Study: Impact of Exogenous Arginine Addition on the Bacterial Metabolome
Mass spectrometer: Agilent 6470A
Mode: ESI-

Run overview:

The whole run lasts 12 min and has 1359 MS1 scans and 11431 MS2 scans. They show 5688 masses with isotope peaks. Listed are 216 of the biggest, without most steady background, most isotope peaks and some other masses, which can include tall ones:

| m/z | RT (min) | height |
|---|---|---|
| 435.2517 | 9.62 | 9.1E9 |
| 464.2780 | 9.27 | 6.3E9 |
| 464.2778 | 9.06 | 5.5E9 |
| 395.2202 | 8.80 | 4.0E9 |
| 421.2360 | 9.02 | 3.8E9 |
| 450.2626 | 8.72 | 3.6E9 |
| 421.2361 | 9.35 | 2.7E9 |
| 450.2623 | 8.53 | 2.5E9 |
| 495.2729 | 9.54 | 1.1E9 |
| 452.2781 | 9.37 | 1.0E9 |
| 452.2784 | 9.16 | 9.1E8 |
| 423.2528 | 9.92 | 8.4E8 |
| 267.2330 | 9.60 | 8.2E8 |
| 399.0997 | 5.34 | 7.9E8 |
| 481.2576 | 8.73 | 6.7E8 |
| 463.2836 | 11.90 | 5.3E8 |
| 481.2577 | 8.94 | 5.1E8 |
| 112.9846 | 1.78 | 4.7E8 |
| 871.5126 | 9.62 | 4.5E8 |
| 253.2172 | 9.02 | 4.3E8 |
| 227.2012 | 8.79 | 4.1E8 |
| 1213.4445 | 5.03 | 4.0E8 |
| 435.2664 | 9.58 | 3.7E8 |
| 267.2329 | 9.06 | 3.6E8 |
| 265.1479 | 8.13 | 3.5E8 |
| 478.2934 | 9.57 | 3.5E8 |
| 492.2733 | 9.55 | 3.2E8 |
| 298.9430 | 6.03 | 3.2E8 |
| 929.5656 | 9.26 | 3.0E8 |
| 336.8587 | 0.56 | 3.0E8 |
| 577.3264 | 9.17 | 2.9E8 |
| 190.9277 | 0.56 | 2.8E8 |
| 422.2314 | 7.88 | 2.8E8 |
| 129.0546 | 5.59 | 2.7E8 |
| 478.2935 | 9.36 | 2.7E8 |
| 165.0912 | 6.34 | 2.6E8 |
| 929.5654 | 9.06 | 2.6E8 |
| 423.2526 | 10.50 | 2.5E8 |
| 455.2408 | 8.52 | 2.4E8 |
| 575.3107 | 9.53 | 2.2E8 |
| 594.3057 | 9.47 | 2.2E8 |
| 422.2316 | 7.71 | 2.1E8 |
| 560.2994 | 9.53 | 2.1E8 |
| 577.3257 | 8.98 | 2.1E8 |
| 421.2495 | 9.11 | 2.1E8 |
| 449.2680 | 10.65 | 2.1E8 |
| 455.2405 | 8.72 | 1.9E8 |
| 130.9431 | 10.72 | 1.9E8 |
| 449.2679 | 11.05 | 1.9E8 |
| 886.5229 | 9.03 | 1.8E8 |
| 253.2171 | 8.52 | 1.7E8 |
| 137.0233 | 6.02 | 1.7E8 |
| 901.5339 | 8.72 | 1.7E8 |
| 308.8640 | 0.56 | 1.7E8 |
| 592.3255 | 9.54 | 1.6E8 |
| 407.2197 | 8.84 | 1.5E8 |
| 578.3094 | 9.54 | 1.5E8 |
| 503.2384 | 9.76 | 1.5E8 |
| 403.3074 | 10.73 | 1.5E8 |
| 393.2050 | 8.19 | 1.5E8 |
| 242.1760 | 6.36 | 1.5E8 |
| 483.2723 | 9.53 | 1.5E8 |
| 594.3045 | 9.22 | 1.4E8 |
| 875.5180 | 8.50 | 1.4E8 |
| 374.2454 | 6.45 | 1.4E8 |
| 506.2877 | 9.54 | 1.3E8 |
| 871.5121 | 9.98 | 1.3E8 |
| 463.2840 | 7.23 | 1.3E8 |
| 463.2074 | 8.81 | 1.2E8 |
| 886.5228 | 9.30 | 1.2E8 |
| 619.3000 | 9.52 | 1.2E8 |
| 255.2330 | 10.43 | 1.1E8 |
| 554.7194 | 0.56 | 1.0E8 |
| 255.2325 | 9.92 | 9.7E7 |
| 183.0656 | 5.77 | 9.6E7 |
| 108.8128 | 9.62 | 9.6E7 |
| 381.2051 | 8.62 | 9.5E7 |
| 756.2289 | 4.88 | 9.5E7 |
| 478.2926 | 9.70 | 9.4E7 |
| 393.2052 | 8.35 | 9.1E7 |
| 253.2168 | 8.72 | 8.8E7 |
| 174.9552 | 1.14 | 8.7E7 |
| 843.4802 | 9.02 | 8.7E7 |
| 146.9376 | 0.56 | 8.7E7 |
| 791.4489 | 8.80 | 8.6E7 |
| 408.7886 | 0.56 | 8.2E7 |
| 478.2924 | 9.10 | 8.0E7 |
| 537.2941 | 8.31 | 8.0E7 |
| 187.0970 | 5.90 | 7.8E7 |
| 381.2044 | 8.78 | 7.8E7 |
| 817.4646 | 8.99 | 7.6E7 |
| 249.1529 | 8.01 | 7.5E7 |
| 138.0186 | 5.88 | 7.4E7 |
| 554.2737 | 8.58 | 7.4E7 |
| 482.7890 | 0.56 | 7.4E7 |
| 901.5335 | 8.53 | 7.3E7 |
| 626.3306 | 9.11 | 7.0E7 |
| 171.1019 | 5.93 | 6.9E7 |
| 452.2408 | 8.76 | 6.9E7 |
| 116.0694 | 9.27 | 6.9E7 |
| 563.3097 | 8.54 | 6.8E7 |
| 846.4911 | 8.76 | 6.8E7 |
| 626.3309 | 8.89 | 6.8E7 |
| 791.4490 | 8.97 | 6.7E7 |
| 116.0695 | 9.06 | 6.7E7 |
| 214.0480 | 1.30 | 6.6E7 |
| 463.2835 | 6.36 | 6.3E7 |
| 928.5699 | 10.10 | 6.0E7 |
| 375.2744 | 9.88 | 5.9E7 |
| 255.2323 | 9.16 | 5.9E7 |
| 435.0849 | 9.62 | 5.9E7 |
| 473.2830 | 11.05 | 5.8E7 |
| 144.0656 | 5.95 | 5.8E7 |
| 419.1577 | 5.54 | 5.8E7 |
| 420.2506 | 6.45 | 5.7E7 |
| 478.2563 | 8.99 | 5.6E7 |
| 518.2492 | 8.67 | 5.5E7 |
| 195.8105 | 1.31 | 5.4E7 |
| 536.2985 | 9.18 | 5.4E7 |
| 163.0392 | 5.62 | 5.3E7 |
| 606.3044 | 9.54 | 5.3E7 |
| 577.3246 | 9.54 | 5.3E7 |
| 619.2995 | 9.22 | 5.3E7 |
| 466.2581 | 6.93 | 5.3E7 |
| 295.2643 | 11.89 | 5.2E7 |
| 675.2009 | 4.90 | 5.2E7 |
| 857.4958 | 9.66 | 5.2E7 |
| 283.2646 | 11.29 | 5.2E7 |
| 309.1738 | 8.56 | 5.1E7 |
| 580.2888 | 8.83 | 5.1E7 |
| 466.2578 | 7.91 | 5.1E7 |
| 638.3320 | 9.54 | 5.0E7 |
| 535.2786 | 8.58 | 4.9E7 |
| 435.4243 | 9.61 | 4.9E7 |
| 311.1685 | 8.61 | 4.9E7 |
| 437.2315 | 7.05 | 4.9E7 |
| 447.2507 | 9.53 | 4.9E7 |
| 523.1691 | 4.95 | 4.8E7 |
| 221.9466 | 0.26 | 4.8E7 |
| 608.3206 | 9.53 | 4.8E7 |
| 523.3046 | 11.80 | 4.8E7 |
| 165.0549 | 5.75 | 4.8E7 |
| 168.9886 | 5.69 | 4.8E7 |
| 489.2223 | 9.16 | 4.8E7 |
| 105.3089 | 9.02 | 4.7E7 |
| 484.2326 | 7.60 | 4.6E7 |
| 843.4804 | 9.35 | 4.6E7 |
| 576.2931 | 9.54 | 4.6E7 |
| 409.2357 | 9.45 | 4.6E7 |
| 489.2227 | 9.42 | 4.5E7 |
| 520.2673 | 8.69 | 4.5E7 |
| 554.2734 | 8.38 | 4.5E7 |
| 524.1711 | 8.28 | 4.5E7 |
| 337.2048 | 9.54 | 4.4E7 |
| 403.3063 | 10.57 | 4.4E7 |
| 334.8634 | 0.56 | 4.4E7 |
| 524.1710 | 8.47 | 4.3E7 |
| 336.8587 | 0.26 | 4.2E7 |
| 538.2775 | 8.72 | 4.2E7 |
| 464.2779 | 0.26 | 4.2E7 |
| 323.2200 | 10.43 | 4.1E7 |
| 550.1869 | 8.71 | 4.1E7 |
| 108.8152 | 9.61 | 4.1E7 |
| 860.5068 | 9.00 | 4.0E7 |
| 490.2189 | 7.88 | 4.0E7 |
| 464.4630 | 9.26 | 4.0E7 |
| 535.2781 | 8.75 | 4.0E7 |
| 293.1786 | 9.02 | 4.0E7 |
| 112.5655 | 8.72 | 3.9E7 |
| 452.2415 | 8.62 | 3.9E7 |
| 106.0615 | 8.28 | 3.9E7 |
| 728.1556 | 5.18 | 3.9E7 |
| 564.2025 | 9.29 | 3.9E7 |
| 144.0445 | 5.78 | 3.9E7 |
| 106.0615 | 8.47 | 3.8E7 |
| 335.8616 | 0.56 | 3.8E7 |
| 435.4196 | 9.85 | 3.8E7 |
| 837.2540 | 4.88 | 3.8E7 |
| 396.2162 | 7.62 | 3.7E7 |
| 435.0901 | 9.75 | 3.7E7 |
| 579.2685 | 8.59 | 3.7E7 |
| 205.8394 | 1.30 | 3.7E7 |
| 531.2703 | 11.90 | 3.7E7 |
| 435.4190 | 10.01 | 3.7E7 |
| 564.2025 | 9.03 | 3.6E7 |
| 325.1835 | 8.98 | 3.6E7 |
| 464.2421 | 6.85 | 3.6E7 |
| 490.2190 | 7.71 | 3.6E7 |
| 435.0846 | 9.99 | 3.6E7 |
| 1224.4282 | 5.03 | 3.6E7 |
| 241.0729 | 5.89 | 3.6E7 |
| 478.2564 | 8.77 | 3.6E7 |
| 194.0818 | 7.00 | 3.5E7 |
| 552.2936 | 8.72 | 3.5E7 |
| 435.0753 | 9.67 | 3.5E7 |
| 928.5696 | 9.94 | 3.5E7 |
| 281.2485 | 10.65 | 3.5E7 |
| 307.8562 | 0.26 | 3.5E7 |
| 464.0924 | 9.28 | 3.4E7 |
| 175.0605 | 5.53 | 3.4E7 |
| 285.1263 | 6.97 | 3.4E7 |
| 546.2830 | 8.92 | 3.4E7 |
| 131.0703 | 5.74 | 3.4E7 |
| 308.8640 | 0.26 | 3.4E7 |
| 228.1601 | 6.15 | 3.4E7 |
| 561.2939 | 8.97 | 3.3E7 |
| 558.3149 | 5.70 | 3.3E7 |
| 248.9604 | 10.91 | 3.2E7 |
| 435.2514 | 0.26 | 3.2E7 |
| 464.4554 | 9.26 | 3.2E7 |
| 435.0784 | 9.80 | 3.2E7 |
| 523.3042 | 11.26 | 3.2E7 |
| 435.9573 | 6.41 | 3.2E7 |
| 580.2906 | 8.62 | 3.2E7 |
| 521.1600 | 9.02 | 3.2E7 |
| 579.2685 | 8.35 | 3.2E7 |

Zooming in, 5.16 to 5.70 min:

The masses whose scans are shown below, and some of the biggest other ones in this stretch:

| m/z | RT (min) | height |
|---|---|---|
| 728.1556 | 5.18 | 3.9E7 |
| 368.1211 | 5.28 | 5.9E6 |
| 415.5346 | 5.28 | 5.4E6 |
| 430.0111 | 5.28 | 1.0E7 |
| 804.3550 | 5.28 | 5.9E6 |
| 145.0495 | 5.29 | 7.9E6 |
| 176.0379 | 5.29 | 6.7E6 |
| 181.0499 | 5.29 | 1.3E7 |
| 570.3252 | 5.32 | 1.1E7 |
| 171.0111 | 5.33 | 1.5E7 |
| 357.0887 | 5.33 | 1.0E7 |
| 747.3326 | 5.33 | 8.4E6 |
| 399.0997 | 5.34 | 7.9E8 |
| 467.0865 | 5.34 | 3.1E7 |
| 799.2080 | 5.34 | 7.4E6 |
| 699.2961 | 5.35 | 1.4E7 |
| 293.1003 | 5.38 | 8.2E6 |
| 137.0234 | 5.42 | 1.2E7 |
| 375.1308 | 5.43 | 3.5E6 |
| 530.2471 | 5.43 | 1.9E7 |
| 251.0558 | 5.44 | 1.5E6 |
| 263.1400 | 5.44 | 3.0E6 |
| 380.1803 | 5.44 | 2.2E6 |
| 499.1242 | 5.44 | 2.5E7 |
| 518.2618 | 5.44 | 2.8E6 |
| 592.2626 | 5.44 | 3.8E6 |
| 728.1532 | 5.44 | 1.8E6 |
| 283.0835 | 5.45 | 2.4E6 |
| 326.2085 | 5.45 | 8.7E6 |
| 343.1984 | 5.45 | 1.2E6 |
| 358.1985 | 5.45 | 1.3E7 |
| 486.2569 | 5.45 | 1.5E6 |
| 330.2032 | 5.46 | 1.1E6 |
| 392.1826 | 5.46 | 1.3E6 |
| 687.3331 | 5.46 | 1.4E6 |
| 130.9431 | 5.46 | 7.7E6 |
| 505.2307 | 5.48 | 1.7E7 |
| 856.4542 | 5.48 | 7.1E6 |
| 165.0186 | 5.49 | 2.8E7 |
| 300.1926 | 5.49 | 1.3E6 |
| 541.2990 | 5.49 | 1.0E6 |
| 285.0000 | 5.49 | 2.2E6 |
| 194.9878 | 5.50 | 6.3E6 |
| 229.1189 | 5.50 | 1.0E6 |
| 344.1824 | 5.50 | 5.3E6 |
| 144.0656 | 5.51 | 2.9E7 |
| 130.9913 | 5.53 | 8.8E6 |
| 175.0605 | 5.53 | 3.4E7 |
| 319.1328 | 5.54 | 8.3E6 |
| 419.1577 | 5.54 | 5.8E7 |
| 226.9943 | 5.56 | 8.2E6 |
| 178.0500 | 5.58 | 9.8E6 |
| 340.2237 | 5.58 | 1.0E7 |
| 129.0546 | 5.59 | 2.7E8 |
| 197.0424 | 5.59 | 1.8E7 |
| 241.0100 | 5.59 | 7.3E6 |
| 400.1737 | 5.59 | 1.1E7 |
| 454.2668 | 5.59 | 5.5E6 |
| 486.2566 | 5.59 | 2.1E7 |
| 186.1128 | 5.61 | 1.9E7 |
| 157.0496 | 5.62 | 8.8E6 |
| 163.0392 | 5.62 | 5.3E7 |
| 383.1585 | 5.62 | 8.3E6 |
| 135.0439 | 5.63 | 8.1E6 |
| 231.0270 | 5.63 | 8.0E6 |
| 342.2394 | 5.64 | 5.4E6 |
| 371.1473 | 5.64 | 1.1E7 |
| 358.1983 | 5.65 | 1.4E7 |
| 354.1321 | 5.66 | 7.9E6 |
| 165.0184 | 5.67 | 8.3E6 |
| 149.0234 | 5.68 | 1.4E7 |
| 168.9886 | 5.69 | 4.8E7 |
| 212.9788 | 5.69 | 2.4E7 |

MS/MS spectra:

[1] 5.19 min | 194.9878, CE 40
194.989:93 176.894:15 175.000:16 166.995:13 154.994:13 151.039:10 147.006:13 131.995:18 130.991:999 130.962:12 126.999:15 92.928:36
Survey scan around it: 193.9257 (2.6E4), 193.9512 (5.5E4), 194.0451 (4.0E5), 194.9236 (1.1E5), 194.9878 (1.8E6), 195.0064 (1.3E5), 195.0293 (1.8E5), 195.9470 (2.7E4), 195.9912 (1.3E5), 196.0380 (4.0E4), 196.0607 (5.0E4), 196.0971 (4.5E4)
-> Tentative composition C4HF6O2-.
Chance of each structure for C4H2F6O2 [M-H]-: 3,3,3-trifluoro-2-(trifluoromethyl)propanoic acid, O=C(O)C(C(F)(F)F)C(F)(F)F 0.28; other 0.72
Peak formulas, by exact mass: 130.991 C3F5-; 194.989 C4HF6O2- precursor

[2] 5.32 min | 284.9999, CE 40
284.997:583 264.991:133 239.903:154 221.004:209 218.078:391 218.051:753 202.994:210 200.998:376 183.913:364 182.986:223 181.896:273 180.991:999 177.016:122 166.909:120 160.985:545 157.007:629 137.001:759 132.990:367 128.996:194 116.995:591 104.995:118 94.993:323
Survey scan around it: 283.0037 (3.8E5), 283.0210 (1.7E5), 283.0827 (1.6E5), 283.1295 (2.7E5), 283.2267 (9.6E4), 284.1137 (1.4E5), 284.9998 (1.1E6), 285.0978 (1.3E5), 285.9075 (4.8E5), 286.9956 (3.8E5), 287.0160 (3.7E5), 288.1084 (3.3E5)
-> Likely formula C7H5F7O4 ([M-H]-, ion C7H4F7O4-).
Chance of each structure for C7H5F7O4 [M-H]-: 2-(1,1,2,2,3,3,3-heptafluoropropyl)butanedioic acid, O=C(O)CC(C(=O)O)C(F)(F)C(F)(F)C(F)(F)F 0.21; 2,2,3,3,4,4,5-heptafluoroheptanedioic acid, O=C(O)CC(F)C(F)(F)C(F)(F)C(F)(F)C(=O)O 0.19; other 0.60
Peak formulas, by exact mass: 104.995 C4F3-; 116.995 C5F3-; 132.990 C5F3O-; 157.007 C5H2F5-; 160.985 C3HF4O3-; 200.998 C3H3F6O3-; 264.991 C7H3F6O4-; 284.997 C7H4F7O4- precursor

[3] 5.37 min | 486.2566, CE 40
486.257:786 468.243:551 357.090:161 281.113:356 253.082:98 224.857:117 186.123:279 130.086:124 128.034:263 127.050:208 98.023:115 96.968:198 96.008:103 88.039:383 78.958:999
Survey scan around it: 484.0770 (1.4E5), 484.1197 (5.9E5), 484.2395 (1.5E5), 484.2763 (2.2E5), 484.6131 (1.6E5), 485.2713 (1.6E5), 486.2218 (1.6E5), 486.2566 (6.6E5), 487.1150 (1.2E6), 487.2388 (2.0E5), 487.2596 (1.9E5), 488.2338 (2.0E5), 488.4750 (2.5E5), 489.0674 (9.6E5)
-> Likely formula C21H37N5O8 ([M-H]-, ion C21H36N5O8-). This scan alone may not settle the call.
Peak formulas, by exact mass: 88.039 C3H6NO2-; 96.008 C4H2NO2-; 98.023 C4H4NO2-; 127.050 C5H7N2O2-; 128.034 C5H6NO3-; 130.086 C6H12NO2-; 186.123 C8H16N3O2-; 253.082 C11H13N2O5-; 281.113 C13H17N2O5-; 468.243 C21H34N5O7-; 486.257 C21H36N5O8- precursor

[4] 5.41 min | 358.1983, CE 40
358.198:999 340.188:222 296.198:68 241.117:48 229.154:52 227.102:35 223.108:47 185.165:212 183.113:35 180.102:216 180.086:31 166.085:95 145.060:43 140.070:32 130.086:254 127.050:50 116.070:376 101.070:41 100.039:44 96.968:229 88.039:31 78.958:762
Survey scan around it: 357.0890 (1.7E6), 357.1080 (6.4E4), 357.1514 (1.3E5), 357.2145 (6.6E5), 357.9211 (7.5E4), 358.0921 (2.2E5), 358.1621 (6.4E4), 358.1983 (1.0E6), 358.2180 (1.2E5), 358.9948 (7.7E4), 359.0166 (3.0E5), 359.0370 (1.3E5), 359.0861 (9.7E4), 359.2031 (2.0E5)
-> Likely formula C16H29N3O6 ([M-H]-, ion C16H28N3O6-).

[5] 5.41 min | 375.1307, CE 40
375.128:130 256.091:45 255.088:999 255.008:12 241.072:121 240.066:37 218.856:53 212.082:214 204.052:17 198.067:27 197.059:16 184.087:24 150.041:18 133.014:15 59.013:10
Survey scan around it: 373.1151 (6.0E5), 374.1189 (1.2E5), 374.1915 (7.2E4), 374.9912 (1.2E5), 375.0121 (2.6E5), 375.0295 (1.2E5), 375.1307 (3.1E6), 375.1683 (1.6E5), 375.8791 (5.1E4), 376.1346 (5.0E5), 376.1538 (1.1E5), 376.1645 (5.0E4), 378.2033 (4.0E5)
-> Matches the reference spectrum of Riboflavin. Formula C17H20N4O6, ion [M-H]-, structure Cc1cc2nc3c(=O)[nH]c(=O)nc-3n(CC(O)C(O)C(O)CO)c2cc1C.
Peak formulas, by exact mass: 59.013 C2H3O2-; 184.087 C11H10N3-; 212.082 C12H10N3O-; 240.066 C14H10NO3-; 241.072 C12H9N4O2- (piece *n1c2nc(=O)[nH]c(=O)c-2nc2cc(C)c(C)cc21); 375.128 C17H19N4O6- precursor

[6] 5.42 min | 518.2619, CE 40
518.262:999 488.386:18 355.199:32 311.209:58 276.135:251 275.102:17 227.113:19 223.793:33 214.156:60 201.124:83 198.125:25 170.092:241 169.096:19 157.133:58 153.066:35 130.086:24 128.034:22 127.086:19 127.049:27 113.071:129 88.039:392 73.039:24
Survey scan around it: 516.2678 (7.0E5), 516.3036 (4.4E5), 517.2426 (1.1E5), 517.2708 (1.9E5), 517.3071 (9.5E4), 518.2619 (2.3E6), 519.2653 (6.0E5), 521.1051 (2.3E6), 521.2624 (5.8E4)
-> No confident formula. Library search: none.

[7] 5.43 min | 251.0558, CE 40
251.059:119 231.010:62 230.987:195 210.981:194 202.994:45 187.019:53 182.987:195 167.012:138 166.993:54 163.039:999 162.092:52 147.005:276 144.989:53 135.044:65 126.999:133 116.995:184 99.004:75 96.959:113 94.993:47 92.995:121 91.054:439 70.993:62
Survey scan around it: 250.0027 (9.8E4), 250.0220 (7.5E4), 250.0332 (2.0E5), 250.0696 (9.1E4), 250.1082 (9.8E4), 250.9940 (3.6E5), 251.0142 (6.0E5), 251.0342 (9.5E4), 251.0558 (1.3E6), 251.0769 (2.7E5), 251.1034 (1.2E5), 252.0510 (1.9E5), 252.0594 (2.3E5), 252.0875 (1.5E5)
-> Tentative composition C12H11O6-. The spectrum may be mixed.
Chance of each structure for C12H12O6 [M-H]-: 4-(2,6-diformylphenyl)-3,4-dihydroxybutanoic acid, O=Cc1cccc(C=O)c1C(O)C(O)CC(=O)O 0.13; other 0.87
Peak formulas, by exact mass: 91.054 C7H7-; 135.044 C8H7O2-; 163.039 C9H7O3-

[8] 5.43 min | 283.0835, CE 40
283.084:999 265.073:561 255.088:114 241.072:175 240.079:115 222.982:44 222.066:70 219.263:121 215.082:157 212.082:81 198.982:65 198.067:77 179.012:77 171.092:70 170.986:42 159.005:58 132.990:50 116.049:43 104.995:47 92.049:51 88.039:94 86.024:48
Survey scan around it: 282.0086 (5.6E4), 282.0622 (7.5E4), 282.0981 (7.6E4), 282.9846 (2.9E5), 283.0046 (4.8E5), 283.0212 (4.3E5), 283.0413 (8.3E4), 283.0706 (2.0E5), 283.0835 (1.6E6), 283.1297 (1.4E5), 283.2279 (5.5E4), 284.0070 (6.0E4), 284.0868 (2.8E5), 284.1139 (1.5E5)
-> Likely formula C14H12N4O3 ([M-H]-, ion C14H11N4O3-). The spectrum may be mixed.
Peak formulas, by exact mass: 86.024 C3H4NO2-; 92.049 C6H6N-; 116.049 C8H6N-; 171.092 C11H11N2-; 212.082 C12H10N3O-; 215.082 C12H11N2O2-; 222.066 C13H8N3O-; 241.072 C12H9N4O2-; 255.088 C13H11N4O2-; 265.073 C14H9N4O2-; 283.084 C14H11N4O3- precursor

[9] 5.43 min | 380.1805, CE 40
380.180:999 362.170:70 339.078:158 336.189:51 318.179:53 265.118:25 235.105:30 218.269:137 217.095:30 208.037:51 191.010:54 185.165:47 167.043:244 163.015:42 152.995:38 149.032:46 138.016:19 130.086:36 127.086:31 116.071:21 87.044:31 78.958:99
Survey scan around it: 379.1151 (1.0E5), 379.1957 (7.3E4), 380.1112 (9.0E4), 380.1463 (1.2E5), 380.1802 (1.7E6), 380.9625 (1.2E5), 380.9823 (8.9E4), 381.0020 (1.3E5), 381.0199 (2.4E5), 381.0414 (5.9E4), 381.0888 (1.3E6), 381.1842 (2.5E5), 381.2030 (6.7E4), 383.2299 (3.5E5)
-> Comes out with scan 4, and together they fit one molecule, C16H29N3O6, as [M-H]- there and [M+Na-2H]- here. So this ion is probably C16H27N3NaO6-.
Peak formulas, by exact mass: 87.044 C4H7O2-; 116.071 C5H10NO2-; 127.086 C6H11N2O-; 130.086 C6H12NO2-; 138.016 C4H5NNaO3-; 149.032 C5H6N2NaO2-; 167.043 C5H8N2NaO3-; 185.165 C10H21N2O-; 217.095 C10H14N2NaO2-; 235.105 C10H16N2NaO3-; 265.118 C13H17N2O4-; 318.179 C15H25N3NaO3-; 336.189 C15H27N3NaO4-; 380.180 C16H27N3NaO6- precursor

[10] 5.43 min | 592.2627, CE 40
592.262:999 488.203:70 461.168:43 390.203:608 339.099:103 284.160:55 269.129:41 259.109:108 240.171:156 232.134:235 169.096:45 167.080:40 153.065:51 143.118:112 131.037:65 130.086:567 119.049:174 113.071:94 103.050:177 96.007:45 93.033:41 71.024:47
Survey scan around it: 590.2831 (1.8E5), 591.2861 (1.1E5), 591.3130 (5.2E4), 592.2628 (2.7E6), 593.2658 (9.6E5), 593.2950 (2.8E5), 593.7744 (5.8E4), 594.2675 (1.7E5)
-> Likely formula C27H39N5O10 ([M-H]-, ion C27H38N5O10-).
Peak formulas, by exact mass: 103.050 C3H7N2O2-; 113.071 C5H9N2O-; 119.049 C8H7O-; 130.086 C6H12NO2-; 131.037 C8H5NO-•; 143.118 C7H15N2O-; 153.065 C7H9N2O2-; 169.096 C8H13N2O2-; 232.134 C14H18NO2-; 259.109 C14H15N2O3-; 269.129 C16H17N2O2-; 284.160 C13H22N3O4-; 339.099 C18H15N2O5-; 461.168 C26H25N2O6-; 488.203 C24H30N3O8-; 592.262 C27H38N5O10- precursor

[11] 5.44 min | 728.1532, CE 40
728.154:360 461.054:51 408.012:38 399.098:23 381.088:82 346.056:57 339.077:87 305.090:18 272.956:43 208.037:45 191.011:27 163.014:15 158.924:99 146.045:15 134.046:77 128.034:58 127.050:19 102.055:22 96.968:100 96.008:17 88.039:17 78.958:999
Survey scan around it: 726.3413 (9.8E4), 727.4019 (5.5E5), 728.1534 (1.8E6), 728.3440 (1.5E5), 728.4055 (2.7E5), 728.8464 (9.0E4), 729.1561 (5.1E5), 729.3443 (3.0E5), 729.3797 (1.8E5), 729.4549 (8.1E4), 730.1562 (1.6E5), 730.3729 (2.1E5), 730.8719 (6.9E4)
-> Likely formula C23H37N7O14P2S ([M-H]-, ion C23H36N7O14P2S-).
Chance of each structure for C23H37N7O14P2S [M-H]-: 3'-dephospho-acetyl-coenzyme A, CC(=O)SCCNC(=O)CCNC(=O)C(O)C(C)(C)COP(=O)(O)OP(=O)(O)OCC1OC(n2cnc3c(N)ncnc32)C(O)C1O 0.43; other 0.57
Peak formulas, by exact mass: 78.958 O3P-; 96.968 H2O4P-; 128.034 C5H6NO3-; 134.046 C5H4N5-; 728.154 C23H36N7O14P2S- precursor

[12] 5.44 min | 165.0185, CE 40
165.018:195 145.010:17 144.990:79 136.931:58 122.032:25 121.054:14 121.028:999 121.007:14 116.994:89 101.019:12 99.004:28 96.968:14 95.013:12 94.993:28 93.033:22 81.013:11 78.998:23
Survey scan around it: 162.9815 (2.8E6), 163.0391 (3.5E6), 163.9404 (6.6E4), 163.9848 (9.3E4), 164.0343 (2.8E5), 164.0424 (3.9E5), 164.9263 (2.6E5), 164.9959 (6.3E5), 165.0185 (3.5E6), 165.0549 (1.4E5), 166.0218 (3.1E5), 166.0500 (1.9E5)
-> Likely formula C8H6O4 ([M-H]-, ion C8H5O4-).
Chance of each structure for C8H6O4 [M-H]-: Terephthalic acid, O=C(O)c1ccc(C(=O)O)cc1 0.27; other 0.73
Peak formulas, by exact mass: 121.028 C7H5O2-; 165.018 C8H5O4- precursor

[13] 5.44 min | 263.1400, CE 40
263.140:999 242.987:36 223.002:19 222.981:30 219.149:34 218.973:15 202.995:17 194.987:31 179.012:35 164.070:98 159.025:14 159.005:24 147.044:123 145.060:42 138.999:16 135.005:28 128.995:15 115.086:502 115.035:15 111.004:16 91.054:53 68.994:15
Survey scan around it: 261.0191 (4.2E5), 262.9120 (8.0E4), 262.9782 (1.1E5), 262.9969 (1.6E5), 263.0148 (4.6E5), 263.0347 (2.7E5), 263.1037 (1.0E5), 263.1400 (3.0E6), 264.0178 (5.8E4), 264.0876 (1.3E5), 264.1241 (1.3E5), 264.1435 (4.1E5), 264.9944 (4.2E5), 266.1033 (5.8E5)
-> Ion formula C14H19N2O3-; adduct and structure open.
Peak formulas, by exact mass: 91.054 C7H7-; 115.086 C5H11N2O-; 145.060 C5H9N2O3-; 147.044 C9H7O2-; 164.070 C9H10NO2-; 219.149 C13H19N2O-; 263.140 C14H19N2O3- precursor

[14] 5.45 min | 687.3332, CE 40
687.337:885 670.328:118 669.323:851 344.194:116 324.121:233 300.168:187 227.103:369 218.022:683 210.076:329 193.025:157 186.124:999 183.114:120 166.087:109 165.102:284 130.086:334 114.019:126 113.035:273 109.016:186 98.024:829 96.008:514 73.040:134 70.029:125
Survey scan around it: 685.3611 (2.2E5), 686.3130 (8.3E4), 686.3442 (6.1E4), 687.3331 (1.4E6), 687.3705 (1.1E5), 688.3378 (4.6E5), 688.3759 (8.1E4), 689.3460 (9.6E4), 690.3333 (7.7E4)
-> Candidate ion formulas, none certain: C32H51N2O14- 0.46. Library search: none.

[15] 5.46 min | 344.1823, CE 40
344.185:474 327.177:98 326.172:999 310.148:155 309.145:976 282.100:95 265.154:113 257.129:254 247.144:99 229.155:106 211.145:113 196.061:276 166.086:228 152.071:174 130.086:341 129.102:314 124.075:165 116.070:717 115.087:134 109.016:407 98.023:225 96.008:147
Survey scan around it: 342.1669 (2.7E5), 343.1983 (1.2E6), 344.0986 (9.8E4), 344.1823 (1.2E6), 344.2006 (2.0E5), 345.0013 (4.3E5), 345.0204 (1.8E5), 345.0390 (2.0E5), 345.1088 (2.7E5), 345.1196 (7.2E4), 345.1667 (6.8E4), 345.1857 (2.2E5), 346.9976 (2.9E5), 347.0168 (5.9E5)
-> Likely formula C15H27N3O6 ([M-H]-, ion C15H26N3O6-).
Chance of each structure for C15H27N3O6 [M-H]-: Asp-Leu-Val, CC(C)CC(NC(=O)C(N)CC(=O)O)C(=O)NC(C(=O)O)C(C)C 0.08; Asp-Val-Ile, CCC(C)C(NC(=O)C(NC(=O)C(N)CC(=O)O)C(C)C)C(=O)O 0.07; Asp-Val-Leu, CC(C)CC(NC(=O)C(NC(=O)C(N)CC(=O)O)C(C)C)C(=O)O 0.06; Asp-Ile-Val, CCC(C)C(NC(=O)C(N)CC(=O)O)C(=O)NC(C(=O)O)C(C)C 0.04; other 0.75
Peak formulas, by exact mass: 96.008 C4H2NO2-; 98.023 C4H4NO2-; 109.016 C5H3NO2-•; 115.087 C5H11N2O-; 116.070 C5H10NO2-; 124.075 C7H10NO-; 129.102 C6H13N2O-; 130.086 C6H12NO2-; 152.071 C8H10NO2-; 166.086 C9H12NO2-; 196.061 C9H10NO4-; 211.145 C11H19N2O2-; 229.155 C11H21N2O3-; 247.144 C14H19N2O2-; 265.154 C14H21N2O3-; 309.145 C15H21N2O5-; 326.172 C15H24N3O5-

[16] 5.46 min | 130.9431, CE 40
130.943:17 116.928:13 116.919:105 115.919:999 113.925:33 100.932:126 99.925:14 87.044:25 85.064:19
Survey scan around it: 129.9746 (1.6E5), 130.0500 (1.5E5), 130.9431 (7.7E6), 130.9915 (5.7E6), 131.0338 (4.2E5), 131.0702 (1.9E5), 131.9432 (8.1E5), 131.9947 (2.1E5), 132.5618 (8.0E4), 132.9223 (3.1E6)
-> Reads as inorganic or metal-containing ion.

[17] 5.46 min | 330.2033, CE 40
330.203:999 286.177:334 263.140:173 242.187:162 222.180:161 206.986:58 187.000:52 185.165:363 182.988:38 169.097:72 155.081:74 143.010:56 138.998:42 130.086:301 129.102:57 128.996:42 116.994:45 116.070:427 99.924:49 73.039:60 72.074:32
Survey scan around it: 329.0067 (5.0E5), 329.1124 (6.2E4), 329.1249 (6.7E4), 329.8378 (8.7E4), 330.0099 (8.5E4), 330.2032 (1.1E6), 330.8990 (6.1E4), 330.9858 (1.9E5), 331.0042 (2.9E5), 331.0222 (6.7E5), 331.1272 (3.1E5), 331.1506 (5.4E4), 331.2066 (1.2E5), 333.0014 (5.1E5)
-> Likely formula C15H29N3O5 ([M-H]-, ion C15H28N3O5-).
Chance of each structure for C15H29N3O5 [M-H]-: Thr-Leu-Val, CC(C)CC(NC(=O)C(N)C(C)O)C(=O)NC(C(=O)O)C(C)C 0.14; Thr-Ile-Val, CCC(C)C(NC(=O)C(N)C(C)O)C(=O)NC(C(=O)O)C(C)C 0.13; other 0.73
Peak formulas, by exact mass: 73.039 C2H5N2O-; 116.070 C5H10NO2-; 129.102 C6H13N2O-; 130.086 C6H12NO2-; 155.081 C7H11N2O2-; 169.097 C8H13N2O2-; 185.165 C10H21N2O-; 222.180 C9H24N3O3-; 263.140 C14H19N2O3-; 330.203 C15H28N3O5- precursor

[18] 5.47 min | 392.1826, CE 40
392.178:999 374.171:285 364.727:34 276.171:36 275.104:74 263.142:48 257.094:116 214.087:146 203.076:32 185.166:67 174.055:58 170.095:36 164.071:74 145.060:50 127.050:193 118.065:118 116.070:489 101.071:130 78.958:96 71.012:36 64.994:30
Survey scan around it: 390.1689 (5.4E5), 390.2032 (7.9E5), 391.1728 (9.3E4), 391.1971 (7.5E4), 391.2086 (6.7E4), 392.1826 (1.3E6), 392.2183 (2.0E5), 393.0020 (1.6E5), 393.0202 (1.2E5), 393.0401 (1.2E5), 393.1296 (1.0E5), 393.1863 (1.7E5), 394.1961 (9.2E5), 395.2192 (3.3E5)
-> Tentatively Glu-Phe-Val, CC(C)C(NC(=O)C(Cc1ccccc1)NC(=O)C(N)CCC(=O)O)C(=O)O or a related isomer (C19H27N3O6, [M-H]-).
Chance of each structure for C19H27N3O6 [M-H]-: Glu-Phe-Val, CC(C)C(NC(=O)C(Cc1ccccc1)NC(=O)C(N)CCC(=O)O)C(=O)O 0.41; other 0.59
Peak formulas, by exact mass: 101.071 C4H9N2O-; 116.070 C5H10NO2-; 118.065 C8H8N-; 127.050 C5H7N2O2-; 145.060 C5H9N2O3-; 164.071 C9H10NO2-; 174.055 C10H8NO2-; 185.166 C10H21N2O-; 214.087 C13H12NO2-; 257.094 C17H11N3-•; 275.104 C17H13N3O-•; 374.171 C19H24N3O5-; 392.178 C19H26N3O6- precursor

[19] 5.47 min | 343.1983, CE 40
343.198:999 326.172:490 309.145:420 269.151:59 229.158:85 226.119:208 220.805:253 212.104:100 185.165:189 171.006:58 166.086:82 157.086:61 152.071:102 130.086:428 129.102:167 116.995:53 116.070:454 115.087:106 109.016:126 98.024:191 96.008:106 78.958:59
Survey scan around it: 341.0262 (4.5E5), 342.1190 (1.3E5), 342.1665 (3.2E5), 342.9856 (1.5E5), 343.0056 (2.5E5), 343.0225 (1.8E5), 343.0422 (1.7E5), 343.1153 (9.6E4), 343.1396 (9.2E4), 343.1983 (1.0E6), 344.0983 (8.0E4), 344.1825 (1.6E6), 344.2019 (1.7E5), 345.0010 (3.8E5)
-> Likely formula C15H28N4O5 ([M-H]-, ion C15H27N4O5-).
Peak formulas, by exact mass: 96.008 C4H2NO2-; 98.024 C4H4NO2-; 115.087 C5H11N2O-; 116.070 C5H10NO2-; 129.102 C6H13N2O-; 130.086 C6H12NO2-; 152.071 C8H10NO2-; 157.086 C8H13O3-; 166.086 C9H12NO2-; 185.165 C10H21N2O-; 226.119 C10H16N3O3-; 229.158 C14H19N3-•; 269.151 C13H21N2O4-; 326.172 C15H24N3O5-; 343.198 C15H27N4O5- precursor

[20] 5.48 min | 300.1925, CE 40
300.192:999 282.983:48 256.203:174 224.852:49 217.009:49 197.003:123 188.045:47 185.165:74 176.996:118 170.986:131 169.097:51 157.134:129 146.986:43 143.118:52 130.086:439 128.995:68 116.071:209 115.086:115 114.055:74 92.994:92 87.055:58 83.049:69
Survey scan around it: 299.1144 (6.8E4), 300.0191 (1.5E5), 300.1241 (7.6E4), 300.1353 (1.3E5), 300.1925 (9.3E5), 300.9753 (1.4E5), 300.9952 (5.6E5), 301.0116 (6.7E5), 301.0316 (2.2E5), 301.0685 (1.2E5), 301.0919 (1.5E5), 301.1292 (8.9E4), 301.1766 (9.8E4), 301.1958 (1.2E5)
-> Likely formula C14H27N3O4 ([M-H]-, ion C14H26N3O4-).
Peak formulas, by exact mass: 87.055 C3H7N2O-; 114.055 C5H8NO2-; 115.086 C5H11N2O-; 116.071 C5H10NO2-; 130.086 C6H12NO2-; 143.118 C7H15N2O-; 157.134 C8H17N2O-; 169.097 C8H13N2O2-; 185.165 C10H21N2O-; 256.203 C13H26N3O2-; 300.192 C14H26N3O4- precursor

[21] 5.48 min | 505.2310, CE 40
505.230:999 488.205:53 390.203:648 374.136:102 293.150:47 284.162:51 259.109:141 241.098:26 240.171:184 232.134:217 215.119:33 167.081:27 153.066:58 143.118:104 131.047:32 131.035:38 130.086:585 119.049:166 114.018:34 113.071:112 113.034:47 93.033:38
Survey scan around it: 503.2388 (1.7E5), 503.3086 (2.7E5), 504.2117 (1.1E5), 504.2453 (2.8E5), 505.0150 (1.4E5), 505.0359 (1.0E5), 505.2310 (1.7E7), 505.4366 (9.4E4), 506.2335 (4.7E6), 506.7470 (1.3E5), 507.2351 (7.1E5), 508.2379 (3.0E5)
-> Likely formula C24H34N4O8 ([M-H]-, ion C24H33N4O8-).
Peak formulas, by exact mass: 93.033 C6H5O-; 113.034 C4H5N2O2-; 113.071 C5H9N2O-; 114.018 C4H4NO3-; 119.049 C8H7O-; 130.086 C6H12NO2-; 143.118 C7H15N2O-; 153.066 C7H9N2O2-; 167.081 C8H11N2O2-; 232.134 C14H18NO2-; 240.171 C12H22N3O2-; 241.098 C14H13N2O2-; 259.109 C14H15N2O3-; 293.150 C15H21N2O4-; 505.230 C24H33N4O8- precursor

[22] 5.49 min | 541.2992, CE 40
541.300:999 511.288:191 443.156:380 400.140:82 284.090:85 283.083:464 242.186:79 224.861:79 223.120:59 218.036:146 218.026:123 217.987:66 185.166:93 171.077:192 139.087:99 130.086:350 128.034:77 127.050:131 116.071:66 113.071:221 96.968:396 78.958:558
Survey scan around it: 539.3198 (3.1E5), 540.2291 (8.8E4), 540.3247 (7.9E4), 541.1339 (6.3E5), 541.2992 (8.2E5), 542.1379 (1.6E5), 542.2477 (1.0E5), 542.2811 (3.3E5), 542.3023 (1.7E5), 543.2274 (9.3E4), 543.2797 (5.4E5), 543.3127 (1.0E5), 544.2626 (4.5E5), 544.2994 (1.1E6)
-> Precursor loses CH2O to 511.288. Candidate ion formulas, none certain: C22H46N4O9P- 0.48. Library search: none.

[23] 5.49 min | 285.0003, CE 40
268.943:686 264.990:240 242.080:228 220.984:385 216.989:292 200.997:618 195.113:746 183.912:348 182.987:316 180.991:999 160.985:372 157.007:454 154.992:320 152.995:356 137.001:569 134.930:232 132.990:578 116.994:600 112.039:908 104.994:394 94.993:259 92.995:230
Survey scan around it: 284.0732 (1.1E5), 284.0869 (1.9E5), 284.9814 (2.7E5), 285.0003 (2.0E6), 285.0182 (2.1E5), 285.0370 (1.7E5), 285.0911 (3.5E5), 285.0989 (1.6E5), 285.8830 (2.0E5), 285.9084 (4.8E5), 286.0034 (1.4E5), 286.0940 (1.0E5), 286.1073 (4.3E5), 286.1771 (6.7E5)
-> Ion formula C7H4F7O4-; adduct and structure open. This scan alone may not settle the call.

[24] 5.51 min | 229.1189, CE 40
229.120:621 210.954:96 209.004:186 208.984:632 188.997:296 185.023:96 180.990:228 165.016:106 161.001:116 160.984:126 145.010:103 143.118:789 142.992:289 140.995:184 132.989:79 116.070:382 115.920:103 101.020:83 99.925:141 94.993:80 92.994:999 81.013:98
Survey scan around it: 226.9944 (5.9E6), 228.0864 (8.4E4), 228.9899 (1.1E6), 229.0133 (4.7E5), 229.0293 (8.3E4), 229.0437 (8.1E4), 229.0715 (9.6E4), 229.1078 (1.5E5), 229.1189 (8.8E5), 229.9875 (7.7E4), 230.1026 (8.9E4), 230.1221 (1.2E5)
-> Precursor loses C3H2O3 to 143.118. No confident formula. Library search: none. The spectrum may be mixed.

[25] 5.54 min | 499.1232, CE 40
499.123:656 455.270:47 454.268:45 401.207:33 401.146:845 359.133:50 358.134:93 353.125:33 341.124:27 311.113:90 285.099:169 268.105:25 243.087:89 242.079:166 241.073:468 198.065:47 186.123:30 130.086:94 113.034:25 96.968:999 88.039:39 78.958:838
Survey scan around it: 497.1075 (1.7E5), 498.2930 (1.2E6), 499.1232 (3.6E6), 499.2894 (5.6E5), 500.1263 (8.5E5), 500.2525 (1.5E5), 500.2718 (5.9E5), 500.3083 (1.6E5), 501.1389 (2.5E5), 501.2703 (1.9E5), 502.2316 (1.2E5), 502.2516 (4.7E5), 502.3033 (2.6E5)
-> Tentative composition C19H24N4O10P-.
Peak formulas, by exact mass: 78.958 O3P-; 96.968 H2O4P-; 130.086 C6H12NO2-; 198.065 C11H8N3O-; 401.146 C19H21N4O6-; 499.123 C19H24N4O10P- precursor

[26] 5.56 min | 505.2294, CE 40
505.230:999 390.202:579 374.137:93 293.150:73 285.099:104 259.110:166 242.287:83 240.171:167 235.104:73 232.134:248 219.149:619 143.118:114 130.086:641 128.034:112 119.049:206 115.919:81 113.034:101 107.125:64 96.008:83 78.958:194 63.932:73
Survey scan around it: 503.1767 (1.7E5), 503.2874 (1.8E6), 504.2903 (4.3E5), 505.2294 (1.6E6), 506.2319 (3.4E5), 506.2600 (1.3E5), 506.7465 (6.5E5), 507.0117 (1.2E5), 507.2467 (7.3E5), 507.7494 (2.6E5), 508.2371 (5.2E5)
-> Ion formula C24H33N4O8-; adduct and structure open. This scan alone may not settle the call.
Peak formulas, by exact mass: 96.008 C4H2NO2-; 113.034 C4H5N2O2-; 119.049 C8H7O-; 128.034 C5H6NO3-; 130.086 C6H12NO2-; 143.118 C7H15N2O-; 219.149 C13H19N2O-; 235.104 C7H15N4O5-; 293.150 C15H21N2O4-; 374.137 C23H20NO4-; 505.230 C24H33N4O8- precursor

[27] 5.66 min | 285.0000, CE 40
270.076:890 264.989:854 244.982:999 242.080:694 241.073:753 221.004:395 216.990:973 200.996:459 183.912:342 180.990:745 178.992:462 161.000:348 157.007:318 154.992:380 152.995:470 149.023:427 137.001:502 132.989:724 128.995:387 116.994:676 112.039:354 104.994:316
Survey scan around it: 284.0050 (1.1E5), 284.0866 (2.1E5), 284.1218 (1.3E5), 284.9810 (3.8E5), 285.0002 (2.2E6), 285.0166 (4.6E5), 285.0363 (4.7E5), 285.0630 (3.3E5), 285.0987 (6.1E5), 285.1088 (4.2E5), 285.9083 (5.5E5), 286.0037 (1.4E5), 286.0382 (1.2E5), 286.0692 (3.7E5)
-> No confident formula. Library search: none. The spectrum may be mixed.

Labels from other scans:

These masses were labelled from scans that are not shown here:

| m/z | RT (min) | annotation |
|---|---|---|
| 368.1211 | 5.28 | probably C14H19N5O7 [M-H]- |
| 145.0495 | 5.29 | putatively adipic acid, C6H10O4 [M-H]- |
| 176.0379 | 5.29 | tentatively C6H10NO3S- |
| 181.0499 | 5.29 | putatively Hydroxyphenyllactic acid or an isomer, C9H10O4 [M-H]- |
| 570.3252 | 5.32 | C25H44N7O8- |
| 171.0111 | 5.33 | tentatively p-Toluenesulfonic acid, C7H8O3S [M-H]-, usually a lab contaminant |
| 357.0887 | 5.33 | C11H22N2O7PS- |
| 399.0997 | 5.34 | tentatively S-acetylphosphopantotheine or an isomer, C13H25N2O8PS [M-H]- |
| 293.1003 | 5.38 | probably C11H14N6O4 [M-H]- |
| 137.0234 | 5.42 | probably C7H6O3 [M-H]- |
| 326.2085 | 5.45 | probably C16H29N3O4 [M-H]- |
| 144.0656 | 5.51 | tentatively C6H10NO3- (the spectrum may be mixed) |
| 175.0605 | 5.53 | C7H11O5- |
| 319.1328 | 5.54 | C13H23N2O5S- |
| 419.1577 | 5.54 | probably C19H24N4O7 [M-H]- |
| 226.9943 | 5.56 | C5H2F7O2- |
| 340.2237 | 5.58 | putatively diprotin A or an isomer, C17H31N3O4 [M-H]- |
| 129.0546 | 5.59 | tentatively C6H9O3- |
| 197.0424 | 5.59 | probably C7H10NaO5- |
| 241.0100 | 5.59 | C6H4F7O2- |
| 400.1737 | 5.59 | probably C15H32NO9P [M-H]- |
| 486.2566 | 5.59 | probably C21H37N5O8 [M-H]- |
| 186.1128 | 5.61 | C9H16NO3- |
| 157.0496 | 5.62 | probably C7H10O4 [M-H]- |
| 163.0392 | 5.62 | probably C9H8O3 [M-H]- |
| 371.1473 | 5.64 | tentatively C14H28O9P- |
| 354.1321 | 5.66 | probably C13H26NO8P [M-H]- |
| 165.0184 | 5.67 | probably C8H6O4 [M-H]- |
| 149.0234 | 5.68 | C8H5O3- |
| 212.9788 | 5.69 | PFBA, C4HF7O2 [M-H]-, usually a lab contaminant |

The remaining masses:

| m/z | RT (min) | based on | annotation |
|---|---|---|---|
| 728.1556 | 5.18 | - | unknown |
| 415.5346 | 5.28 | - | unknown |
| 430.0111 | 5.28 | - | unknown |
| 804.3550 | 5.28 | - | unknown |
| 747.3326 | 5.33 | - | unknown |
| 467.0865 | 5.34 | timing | probably [M-H+HCOONa]- of the molecule that gives 399.0997 (tentatively S-acetylphosphopantotheine or an isomer) |
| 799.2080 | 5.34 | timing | probably [2M-H]- of the molecule that gives 399.0997 (tentatively S-acetylphosphopantotheine or an isomer) |
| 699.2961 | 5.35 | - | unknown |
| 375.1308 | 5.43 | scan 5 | putatively Riboflavin, C17H20N4O6 [M-H]- |
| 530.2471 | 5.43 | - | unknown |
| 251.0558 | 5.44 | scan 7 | tentatively C12H11O6- (the spectrum may be mixed) |
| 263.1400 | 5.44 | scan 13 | C14H19N2O3- |
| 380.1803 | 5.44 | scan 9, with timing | probably [M+Na-2H]- of the molecule that gives 358.1985 (C16H29N3O6) |
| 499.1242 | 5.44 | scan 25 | tentatively C19H24N4O10P- |
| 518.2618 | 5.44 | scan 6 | unknown |
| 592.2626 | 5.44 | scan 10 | probably C27H39N5O10 [M-H]- |
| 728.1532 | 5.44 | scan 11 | probably C23H37N7O14P2S [M-H]- |
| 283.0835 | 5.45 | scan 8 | probably C14H12N4O3 [M-H]- (the spectrum may be mixed) |
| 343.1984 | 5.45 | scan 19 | probably C15H28N4O5 [M-H]- |
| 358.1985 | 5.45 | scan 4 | probably C16H29N3O6 [M-H]- |
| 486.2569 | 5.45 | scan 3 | probably C21H37N5O8 [M-H]- |
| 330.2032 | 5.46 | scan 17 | probably C15H29N3O5 [M-H]- |
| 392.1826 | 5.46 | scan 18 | tentatively Glu-Phe-Val or an isomer, C19H27N3O6 [M-H]- |
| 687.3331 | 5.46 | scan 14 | unknown |
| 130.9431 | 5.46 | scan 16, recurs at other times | probably an inorganic or metal-containing ion (perhaps background, or a peak's tail) |
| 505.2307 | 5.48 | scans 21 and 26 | probably C24H34N4O8 [M-H]- |
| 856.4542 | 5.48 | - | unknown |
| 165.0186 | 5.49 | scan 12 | probably C8H6O4 [M-H]- |
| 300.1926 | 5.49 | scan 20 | probably C14H27N3O4 [M-H]- |
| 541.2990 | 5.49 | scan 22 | unknown |
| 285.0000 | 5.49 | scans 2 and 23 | probably C7H5F7O4 [M-H]- |
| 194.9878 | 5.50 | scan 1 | tentatively C4HF6O2- |
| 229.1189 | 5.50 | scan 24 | unknown |
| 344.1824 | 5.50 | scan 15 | probably C15H27N3O6 [M-H]- |
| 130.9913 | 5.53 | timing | probably an in-source fragment of the molecule that gives 194.9878 (tentatively C4HF6O2-) |
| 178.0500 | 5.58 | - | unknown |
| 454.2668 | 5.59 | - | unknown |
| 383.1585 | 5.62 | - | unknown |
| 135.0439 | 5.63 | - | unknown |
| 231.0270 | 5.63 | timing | probably [M-H+HCOONa]- of the molecule that gives 163.0392 (C9H8O3) |
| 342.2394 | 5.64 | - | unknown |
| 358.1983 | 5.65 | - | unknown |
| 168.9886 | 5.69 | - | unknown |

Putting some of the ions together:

- At 5.34 min, 3 masses probably come from one molecule, tentatively S-acetylphosphopantotheine or an isomer (C13H25N2O8PS): 399.0997 [M-H]-, 467.0865 [M-H+HCOONa]- and 799.2080 [2M-H]-.
- At 5.45 min, 2 masses probably come from one molecule, C16H29N3O6: 358.1985 [M-H]- and 380.1803 [M+Na-2H]-.
- At 5.62 min, 2 masses probably come from one molecule, C9H8O3: 163.0392 [M-H]- and 231.0270 [M-H+HCOONa]-.